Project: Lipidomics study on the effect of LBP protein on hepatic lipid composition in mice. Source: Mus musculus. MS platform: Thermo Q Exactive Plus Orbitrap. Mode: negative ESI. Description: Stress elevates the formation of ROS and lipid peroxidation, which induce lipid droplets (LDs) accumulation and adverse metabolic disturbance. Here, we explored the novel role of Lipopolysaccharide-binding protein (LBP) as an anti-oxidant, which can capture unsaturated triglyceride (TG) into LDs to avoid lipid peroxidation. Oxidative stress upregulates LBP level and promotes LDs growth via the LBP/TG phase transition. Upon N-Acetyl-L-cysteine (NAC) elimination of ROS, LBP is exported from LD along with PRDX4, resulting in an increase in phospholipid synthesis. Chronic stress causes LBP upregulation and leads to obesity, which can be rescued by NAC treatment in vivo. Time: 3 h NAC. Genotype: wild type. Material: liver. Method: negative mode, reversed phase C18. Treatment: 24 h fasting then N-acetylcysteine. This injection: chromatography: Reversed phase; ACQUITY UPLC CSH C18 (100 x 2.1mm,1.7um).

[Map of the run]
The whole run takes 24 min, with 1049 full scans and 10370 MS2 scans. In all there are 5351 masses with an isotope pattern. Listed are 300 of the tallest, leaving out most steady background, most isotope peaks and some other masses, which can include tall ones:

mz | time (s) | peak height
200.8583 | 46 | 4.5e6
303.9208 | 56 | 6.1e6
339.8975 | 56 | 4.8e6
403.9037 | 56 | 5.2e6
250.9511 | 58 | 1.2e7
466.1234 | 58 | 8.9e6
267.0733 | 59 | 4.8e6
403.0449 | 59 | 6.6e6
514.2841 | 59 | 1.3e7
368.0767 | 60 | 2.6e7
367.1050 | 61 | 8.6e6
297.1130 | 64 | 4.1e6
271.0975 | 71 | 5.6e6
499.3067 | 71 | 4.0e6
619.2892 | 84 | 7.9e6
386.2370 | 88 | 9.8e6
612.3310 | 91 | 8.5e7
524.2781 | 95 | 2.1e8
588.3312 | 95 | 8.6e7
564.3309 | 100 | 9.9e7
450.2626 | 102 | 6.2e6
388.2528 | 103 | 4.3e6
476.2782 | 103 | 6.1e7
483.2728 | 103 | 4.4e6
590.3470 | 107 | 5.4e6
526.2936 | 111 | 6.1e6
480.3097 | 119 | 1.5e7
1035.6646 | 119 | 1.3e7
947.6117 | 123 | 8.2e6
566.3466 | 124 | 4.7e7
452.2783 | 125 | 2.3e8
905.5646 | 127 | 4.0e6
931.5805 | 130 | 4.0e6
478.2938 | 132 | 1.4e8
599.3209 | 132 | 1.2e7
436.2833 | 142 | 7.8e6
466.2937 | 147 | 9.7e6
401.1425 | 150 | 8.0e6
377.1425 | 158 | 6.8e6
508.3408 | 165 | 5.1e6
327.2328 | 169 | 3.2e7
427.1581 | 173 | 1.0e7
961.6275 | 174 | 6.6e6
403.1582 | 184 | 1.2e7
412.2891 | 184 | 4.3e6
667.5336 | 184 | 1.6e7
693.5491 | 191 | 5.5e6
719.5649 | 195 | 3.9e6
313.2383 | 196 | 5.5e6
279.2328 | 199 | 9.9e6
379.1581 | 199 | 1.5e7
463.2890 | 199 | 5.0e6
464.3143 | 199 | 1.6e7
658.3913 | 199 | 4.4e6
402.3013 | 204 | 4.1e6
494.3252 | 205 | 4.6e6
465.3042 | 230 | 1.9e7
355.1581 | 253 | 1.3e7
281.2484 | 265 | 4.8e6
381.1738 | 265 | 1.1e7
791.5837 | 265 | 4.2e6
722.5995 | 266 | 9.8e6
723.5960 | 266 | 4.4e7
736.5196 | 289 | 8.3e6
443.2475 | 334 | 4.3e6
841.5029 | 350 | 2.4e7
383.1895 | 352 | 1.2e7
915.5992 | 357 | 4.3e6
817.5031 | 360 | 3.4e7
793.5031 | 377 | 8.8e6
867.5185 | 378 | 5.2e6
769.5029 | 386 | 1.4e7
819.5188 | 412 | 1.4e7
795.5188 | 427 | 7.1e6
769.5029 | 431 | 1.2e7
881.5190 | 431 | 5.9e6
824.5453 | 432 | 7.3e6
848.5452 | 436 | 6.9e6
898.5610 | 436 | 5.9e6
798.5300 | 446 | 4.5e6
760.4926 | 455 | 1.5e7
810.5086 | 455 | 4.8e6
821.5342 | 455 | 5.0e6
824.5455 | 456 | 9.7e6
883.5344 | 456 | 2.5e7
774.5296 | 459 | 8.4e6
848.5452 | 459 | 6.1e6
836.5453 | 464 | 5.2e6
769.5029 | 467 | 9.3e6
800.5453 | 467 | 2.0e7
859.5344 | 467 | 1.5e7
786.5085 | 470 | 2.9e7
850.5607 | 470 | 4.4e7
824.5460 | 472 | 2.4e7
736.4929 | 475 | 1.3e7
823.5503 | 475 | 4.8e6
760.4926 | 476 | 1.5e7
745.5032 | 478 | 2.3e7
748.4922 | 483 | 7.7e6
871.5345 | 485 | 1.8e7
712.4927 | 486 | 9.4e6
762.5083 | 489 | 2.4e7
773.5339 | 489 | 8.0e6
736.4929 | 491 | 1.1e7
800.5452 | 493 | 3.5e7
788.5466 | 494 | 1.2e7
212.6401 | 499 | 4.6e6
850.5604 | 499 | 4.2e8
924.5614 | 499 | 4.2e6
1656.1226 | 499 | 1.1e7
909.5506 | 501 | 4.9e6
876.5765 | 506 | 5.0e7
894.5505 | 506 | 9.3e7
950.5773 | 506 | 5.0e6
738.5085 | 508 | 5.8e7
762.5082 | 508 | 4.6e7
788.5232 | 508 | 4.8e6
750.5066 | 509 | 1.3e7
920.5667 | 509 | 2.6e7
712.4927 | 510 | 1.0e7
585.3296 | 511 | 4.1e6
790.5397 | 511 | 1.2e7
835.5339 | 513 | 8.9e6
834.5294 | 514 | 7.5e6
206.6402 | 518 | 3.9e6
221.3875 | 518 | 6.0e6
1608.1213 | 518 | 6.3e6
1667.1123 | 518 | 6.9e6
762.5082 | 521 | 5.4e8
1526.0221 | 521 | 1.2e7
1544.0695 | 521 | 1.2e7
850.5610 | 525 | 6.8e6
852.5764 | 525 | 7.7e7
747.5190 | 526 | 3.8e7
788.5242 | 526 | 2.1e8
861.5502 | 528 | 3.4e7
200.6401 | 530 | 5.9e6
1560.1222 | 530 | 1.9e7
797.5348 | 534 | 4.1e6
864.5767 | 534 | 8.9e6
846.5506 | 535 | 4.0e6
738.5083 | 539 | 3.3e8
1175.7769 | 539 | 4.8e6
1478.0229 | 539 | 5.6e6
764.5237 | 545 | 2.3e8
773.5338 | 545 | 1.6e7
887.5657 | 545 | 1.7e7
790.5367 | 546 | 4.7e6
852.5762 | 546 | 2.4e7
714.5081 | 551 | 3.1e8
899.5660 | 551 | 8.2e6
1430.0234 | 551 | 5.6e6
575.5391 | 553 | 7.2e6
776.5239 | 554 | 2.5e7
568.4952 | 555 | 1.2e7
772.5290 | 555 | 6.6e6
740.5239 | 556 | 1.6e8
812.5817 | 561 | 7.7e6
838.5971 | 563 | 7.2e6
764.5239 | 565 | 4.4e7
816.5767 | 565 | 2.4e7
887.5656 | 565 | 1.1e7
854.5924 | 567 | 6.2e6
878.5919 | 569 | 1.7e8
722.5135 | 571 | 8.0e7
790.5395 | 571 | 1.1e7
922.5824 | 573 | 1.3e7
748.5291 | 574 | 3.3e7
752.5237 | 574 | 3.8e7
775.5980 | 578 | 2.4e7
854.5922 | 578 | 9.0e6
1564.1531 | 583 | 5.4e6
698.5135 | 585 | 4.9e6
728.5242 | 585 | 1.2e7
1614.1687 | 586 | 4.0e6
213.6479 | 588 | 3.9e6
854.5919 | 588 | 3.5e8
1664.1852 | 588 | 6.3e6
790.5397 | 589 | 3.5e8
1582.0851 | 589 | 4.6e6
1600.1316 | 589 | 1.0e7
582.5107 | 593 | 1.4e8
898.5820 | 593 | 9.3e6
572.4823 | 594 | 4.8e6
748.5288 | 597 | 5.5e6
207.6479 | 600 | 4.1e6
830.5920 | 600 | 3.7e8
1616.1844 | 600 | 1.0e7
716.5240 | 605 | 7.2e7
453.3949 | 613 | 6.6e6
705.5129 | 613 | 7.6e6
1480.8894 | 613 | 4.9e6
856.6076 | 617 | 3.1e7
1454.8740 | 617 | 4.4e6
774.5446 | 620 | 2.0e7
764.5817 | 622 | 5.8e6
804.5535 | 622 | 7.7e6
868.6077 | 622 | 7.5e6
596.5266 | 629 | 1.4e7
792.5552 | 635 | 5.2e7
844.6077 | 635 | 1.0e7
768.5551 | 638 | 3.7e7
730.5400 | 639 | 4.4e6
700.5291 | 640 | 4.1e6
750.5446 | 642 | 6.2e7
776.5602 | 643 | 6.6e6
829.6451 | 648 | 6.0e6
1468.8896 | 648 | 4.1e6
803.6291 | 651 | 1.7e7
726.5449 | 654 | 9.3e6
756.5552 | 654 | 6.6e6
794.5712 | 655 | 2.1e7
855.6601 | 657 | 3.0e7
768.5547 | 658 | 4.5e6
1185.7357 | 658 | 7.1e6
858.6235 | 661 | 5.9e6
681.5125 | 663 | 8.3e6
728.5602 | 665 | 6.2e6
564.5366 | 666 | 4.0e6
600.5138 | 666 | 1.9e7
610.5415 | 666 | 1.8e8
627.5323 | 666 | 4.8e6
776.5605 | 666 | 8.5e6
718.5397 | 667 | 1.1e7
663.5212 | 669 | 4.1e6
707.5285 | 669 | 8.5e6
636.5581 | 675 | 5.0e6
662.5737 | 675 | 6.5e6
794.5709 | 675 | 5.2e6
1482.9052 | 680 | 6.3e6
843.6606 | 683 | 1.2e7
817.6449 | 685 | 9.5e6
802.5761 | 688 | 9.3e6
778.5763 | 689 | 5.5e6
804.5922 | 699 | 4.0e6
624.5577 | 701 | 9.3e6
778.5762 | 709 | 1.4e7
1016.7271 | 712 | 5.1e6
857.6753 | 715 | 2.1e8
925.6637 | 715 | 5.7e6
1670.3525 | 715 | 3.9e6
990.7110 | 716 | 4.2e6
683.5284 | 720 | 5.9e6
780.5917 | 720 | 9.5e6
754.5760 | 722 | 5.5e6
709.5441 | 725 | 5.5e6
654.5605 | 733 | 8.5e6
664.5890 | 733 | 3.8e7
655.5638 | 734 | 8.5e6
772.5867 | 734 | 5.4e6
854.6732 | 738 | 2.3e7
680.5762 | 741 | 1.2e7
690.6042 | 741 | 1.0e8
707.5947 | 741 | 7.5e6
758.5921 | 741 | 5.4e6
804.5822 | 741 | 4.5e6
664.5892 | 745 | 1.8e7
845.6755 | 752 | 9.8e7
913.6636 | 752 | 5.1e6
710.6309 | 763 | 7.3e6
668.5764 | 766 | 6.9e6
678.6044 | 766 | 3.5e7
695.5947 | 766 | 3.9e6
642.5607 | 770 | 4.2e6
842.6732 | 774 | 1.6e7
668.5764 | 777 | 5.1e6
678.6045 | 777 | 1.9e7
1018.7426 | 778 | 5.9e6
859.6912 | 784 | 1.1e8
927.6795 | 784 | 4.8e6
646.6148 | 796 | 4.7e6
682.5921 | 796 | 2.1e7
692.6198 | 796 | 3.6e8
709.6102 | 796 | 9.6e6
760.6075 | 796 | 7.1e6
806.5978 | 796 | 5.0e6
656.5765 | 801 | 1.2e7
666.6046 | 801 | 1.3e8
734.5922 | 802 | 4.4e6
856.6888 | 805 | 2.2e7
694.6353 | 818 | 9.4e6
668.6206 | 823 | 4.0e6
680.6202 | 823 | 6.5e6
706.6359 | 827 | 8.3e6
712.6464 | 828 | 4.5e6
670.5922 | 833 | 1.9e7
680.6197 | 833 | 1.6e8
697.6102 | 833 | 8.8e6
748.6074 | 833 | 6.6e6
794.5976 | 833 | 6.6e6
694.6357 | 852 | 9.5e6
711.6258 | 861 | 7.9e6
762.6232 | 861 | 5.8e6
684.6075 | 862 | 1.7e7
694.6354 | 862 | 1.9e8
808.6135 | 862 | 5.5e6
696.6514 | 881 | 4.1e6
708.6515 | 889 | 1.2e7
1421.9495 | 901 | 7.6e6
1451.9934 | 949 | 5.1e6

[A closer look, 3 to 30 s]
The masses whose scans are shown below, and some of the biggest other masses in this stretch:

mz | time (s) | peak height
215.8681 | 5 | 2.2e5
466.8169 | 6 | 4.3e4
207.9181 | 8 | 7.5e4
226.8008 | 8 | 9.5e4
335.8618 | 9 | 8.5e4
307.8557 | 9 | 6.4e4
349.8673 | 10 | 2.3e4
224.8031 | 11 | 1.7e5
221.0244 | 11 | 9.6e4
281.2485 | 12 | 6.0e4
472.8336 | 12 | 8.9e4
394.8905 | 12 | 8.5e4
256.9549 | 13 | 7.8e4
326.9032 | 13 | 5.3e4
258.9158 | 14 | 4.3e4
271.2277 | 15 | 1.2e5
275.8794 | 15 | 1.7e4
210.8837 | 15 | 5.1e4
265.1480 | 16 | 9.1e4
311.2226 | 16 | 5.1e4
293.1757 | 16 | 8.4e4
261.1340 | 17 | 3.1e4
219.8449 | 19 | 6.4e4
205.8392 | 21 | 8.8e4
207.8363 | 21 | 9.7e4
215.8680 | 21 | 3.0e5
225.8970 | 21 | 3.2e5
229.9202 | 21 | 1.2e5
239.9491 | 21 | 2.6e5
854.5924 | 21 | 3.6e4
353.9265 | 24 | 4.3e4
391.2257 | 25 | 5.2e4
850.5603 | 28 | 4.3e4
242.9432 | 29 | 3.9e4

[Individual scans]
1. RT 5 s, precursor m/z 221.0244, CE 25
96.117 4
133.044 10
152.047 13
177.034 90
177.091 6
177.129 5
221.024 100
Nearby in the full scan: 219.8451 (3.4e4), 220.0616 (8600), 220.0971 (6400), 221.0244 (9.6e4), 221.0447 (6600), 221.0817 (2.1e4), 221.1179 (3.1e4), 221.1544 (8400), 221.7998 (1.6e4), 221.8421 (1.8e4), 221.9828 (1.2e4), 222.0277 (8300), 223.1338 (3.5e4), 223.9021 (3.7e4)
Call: Losses from the precursor: CO2 to 177.034. Tentative formulas, best first: C6H9N2O5S-, score 0.09.

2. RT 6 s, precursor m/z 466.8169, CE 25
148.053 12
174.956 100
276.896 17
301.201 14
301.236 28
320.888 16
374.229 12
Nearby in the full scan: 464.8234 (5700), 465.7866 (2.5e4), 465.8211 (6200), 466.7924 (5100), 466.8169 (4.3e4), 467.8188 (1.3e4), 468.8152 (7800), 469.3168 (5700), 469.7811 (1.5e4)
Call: Reads as inorganic or metal-containing ion. This scan alone may not settle the call. (p = 0.78)

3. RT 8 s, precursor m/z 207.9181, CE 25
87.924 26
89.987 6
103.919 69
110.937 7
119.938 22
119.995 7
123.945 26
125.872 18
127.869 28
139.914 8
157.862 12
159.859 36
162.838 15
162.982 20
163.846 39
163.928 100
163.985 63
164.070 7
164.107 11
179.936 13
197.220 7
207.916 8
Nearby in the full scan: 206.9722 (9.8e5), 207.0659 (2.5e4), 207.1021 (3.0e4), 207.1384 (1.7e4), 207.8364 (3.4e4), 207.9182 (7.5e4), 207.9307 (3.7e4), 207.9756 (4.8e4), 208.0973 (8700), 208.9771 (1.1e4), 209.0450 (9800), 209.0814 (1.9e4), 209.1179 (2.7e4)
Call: Reads as inorganic or metal-containing ion. (p = 0.80) The spectrum may be mixed.

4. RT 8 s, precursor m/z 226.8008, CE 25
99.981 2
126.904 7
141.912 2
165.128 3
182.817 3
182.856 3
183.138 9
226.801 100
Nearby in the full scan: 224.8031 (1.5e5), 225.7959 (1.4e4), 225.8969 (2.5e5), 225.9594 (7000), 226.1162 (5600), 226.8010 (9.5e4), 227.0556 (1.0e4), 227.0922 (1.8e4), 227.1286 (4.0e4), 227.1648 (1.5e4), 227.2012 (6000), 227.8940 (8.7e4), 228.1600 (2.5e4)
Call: Reads as inorganic or metal-containing ion. (p = 0.80) The spectrum may be mixed.

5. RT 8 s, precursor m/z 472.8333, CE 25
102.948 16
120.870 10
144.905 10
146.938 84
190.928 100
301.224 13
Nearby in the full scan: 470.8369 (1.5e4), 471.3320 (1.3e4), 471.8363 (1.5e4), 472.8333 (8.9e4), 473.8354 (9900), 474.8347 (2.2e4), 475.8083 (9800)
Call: Reads as inorganic or metal-containing ion. This scan alone may not settle the call. (p = 0.78)

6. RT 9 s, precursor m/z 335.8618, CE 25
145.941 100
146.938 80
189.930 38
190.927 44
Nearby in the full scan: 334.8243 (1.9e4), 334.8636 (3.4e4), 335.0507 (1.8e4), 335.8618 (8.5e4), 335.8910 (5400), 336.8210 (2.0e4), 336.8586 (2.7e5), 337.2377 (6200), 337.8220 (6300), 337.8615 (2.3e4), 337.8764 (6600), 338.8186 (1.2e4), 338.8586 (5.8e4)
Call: Reads as inorganic or metal-containing ion. (p = 0.80)

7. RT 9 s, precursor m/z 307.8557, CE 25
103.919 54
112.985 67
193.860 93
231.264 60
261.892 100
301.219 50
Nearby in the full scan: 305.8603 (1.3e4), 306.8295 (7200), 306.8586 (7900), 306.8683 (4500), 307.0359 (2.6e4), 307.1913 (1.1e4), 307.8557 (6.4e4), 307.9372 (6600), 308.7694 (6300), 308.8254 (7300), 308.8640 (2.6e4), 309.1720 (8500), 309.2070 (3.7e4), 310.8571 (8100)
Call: Reads as inorganic or metal-containing ion. (p = 0.65)

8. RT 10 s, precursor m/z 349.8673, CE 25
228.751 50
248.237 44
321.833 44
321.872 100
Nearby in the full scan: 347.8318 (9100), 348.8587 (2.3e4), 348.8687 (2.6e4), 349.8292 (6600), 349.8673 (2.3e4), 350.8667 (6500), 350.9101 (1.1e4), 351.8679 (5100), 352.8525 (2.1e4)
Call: Reads as inorganic or metal-containing ion. (p = 0.65)

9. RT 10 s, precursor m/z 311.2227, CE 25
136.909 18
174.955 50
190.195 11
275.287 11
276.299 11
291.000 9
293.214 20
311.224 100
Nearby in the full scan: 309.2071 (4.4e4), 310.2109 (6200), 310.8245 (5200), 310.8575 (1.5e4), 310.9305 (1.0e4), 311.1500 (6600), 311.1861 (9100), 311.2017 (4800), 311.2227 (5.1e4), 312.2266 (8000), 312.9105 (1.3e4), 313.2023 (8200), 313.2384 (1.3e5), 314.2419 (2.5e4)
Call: Tentative composition C18H31O4-. This scan alone may not settle the call. The spectrum may be mixed.

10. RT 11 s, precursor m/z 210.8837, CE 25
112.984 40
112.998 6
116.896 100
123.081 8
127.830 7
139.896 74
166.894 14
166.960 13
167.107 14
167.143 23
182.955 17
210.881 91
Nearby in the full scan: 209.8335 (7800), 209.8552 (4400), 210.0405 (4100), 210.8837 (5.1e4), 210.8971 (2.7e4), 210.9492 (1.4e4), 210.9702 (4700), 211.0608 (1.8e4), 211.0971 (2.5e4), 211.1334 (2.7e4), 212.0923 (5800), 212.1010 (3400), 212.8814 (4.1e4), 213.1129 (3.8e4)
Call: Reads as inorganic or metal-containing ion. (p = 0.80) The spectrum may be mixed.

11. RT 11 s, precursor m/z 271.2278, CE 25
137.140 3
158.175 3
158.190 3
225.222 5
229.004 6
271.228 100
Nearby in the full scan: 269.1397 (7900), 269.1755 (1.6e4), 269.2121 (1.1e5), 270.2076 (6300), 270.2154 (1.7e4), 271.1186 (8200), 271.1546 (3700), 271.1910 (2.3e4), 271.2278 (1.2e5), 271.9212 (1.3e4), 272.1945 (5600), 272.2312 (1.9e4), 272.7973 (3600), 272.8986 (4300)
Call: Tentative composition C16H31O3-.

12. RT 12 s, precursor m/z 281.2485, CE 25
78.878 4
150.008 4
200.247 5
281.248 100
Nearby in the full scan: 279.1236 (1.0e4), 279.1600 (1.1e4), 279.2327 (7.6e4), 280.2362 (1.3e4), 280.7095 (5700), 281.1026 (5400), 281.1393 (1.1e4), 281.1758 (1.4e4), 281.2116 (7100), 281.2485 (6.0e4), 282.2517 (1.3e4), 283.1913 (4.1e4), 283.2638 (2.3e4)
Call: Tentative composition C18H33O2-.

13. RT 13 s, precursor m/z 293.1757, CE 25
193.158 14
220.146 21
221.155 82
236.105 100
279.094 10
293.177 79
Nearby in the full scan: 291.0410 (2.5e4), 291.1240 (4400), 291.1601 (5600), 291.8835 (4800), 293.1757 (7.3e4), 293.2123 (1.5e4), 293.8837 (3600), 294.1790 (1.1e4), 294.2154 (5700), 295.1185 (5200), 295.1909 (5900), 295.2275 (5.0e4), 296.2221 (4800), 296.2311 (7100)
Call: Ion C17H25O4-, likely [M-H]- of C17H26O4; structure open. (p = 0.95).
Peak formulas, by exact mass:
293.177 = C17H25O4- (precursor)
236.105 = C13H16O4-•
221.155 = C14H21O2-
220.146 = C14H20O2-•

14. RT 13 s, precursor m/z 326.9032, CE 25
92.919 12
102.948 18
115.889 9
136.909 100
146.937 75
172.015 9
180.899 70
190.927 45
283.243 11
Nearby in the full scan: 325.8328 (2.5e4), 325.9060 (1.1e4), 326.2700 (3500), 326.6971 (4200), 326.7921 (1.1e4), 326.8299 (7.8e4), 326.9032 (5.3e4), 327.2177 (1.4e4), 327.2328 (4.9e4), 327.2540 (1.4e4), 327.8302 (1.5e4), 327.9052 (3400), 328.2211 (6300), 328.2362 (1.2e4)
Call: Reads as inorganic or metal-containing ion. (p = 0.80) The spectrum may be mixed.

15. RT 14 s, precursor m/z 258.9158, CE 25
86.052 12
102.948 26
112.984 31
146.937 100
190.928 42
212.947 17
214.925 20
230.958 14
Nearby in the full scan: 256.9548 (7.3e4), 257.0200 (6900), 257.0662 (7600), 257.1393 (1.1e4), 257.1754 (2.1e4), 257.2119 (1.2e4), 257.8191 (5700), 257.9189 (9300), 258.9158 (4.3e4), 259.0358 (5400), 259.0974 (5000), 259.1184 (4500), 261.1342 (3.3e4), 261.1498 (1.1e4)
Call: Reads as inorganic or metal-containing ion. (p = 0.80)

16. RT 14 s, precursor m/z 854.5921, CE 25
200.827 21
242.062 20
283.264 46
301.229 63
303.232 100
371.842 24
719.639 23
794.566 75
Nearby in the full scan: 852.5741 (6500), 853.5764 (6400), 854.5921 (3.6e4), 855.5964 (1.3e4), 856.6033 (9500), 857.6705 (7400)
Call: The fragments point to phosphatidylcholine: PC 18:0_20:4, C46H84NO8P, [M+HCOO]-.
Peak formulas, by exact mass:
303.232 = C20H31O2-
283.264 = C18H35O2-

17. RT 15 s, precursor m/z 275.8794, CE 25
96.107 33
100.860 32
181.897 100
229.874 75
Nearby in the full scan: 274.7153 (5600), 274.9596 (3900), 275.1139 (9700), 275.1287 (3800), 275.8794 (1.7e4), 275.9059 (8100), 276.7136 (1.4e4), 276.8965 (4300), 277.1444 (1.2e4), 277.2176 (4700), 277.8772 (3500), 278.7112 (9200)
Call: Reads as inorganic or metal-containing ion. (p = 0.65)

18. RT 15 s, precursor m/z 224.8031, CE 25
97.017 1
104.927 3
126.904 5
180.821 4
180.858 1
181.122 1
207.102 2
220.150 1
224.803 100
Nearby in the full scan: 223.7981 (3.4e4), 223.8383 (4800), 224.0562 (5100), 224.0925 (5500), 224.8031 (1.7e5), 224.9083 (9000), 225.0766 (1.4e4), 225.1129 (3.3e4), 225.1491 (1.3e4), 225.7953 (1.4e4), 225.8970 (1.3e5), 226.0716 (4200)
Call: Reads as inorganic or metal-containing ion. (p = 0.80)

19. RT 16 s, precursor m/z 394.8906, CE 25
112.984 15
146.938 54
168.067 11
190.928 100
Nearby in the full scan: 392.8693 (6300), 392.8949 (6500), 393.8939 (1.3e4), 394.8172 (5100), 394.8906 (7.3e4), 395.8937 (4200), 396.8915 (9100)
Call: Reads as inorganic or metal-containing ion. (p = 0.80)

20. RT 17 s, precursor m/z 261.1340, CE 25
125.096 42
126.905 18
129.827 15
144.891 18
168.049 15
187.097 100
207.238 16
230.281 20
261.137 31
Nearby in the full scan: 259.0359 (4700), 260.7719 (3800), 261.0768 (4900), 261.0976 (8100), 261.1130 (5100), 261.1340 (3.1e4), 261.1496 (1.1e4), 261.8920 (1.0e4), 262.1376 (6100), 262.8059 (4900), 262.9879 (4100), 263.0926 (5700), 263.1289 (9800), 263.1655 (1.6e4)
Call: Tentative composition C12H21O6-. This scan alone may not settle the call. (p = 0.88) The spectrum may be mixed.
Peak formulas, by exact mass:
261.137 = C12H21O6- (precursor)
187.097 = C9H15O4-
125.096 = C8H13O-

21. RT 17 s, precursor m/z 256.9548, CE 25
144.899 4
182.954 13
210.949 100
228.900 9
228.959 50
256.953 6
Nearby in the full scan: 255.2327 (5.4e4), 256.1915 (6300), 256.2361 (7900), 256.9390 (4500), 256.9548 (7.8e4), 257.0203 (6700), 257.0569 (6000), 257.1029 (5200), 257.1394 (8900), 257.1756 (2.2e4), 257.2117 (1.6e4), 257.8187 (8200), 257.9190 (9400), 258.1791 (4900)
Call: Reads as inorganic or metal-containing ion. (p = 0.80)

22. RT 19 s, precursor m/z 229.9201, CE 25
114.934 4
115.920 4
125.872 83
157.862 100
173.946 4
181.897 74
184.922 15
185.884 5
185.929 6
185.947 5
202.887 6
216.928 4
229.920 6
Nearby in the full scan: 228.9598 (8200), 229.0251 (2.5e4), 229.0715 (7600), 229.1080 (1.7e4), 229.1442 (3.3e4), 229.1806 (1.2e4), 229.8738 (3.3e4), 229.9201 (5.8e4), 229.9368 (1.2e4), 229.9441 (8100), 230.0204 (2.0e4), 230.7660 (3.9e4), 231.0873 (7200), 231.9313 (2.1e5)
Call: Reads as inorganic or metal-containing ion. (p = 0.80) The spectrum may be mixed.

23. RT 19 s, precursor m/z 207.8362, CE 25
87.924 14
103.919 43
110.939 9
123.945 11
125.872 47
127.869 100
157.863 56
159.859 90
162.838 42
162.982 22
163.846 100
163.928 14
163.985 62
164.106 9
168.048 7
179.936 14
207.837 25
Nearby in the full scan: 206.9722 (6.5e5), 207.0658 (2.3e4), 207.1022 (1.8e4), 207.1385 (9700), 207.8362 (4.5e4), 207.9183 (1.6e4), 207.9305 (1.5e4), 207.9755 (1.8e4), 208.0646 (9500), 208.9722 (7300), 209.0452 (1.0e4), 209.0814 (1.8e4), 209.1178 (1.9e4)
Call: Reads as inorganic or metal-containing ion. (p = 0.80) The spectrum may be mixed.

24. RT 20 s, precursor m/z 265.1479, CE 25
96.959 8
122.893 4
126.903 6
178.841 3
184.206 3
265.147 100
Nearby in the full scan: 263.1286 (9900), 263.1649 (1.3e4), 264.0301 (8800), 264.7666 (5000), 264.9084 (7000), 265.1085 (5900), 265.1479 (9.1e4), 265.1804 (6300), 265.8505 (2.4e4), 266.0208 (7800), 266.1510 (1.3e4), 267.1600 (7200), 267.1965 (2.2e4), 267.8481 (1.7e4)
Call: Reads as inorganic or metal-containing ion. This scan alone may not settle the call. (p = 0.78)

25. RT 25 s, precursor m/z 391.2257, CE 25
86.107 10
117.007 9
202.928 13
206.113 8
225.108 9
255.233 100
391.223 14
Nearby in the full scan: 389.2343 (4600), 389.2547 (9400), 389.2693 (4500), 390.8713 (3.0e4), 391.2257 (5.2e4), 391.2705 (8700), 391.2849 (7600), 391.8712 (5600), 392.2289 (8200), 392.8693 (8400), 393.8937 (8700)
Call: Tentative composition C19H36O6P-. (p = 0.55).
Peak formulas, by exact mass:
391.223 = C19H36O6P- (precursor)
255.233 = C16H31O2-
Possible structures for C19H37O6P [M-H]- (probability):
CPA(16:0/0:0), CCCCCCCCCCCCCCCC(=O)OCC1COP(=O)(O)O1, p=0.43
not listed, p=0.57

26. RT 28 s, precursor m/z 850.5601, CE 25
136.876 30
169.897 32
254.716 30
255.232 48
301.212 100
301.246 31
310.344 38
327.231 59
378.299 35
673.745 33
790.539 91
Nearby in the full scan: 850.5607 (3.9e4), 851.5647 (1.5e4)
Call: [M+HCOO]- of PC 16:0_22:6, C46H80NO8P (rule-based lipid annotation). Double-bond positions are not determined.
Peak formulas, by exact mass:
790.539 = C45H77NO8P-
327.231 = C15H36O5P-
255.232 = C16H31O2-

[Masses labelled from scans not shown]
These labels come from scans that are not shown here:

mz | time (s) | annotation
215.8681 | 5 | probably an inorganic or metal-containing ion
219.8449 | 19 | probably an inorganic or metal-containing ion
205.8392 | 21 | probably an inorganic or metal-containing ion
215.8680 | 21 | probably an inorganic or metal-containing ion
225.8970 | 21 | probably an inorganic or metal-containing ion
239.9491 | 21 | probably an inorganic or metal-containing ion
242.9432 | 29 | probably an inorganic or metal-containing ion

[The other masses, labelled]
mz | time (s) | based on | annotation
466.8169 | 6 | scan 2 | probably an inorganic or metal-containing ion
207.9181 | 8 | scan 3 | probably an inorganic or metal-containing ion
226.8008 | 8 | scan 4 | probably an inorganic or metal-containing ion
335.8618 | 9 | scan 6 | probably an inorganic or metal-containing ion
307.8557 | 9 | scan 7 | probably an inorganic or metal-containing ion
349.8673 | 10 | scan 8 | probably an inorganic or metal-containing ion
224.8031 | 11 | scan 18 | probably an inorganic or metal-containing ion
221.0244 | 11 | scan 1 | not assigned
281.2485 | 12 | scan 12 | tentatively C18H33O2-
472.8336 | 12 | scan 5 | probably an inorganic or metal-containing ion
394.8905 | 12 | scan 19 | probably an inorganic or metal-containing ion
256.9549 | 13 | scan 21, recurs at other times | probably an inorganic or metal-containing ion (perhaps background, or a peak's tail)
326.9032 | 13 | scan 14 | probably an inorganic or metal-containing ion
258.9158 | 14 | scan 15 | probably an inorganic or metal-containing ion
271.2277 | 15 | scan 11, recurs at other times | tentatively C16H31O3- (perhaps background, or a peak's tail)
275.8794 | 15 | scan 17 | probably an inorganic or metal-containing ion
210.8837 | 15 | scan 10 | probably an inorganic or metal-containing ion
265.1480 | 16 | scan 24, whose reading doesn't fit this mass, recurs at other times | not assigned (perhaps background, or a peak's tail)
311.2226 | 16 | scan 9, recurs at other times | tentatively C18H31O4- (the spectrum may be mixed) (perhaps background, or a peak's tail)
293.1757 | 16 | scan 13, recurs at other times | probably C17H26O4 [M-H]- (perhaps background, or a peak's tail)
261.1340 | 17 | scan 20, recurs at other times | tentatively C12H21O6- (the spectrum may be mixed) (perhaps background, or a peak's tail)
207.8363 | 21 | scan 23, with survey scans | probably an isotope peak of 205.8392
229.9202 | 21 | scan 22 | probably an inorganic or metal-containing ion
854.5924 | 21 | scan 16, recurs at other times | PC 18:0_20:4, C46H84NO8P [M+HCOO]- (perhaps background, or a peak's tail)
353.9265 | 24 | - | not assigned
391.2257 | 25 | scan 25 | tentatively C19H36O6P-
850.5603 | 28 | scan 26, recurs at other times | PC 16:0_22:6, C46H80NO8P [M+HCOO]- (perhaps background, or a peak's tail)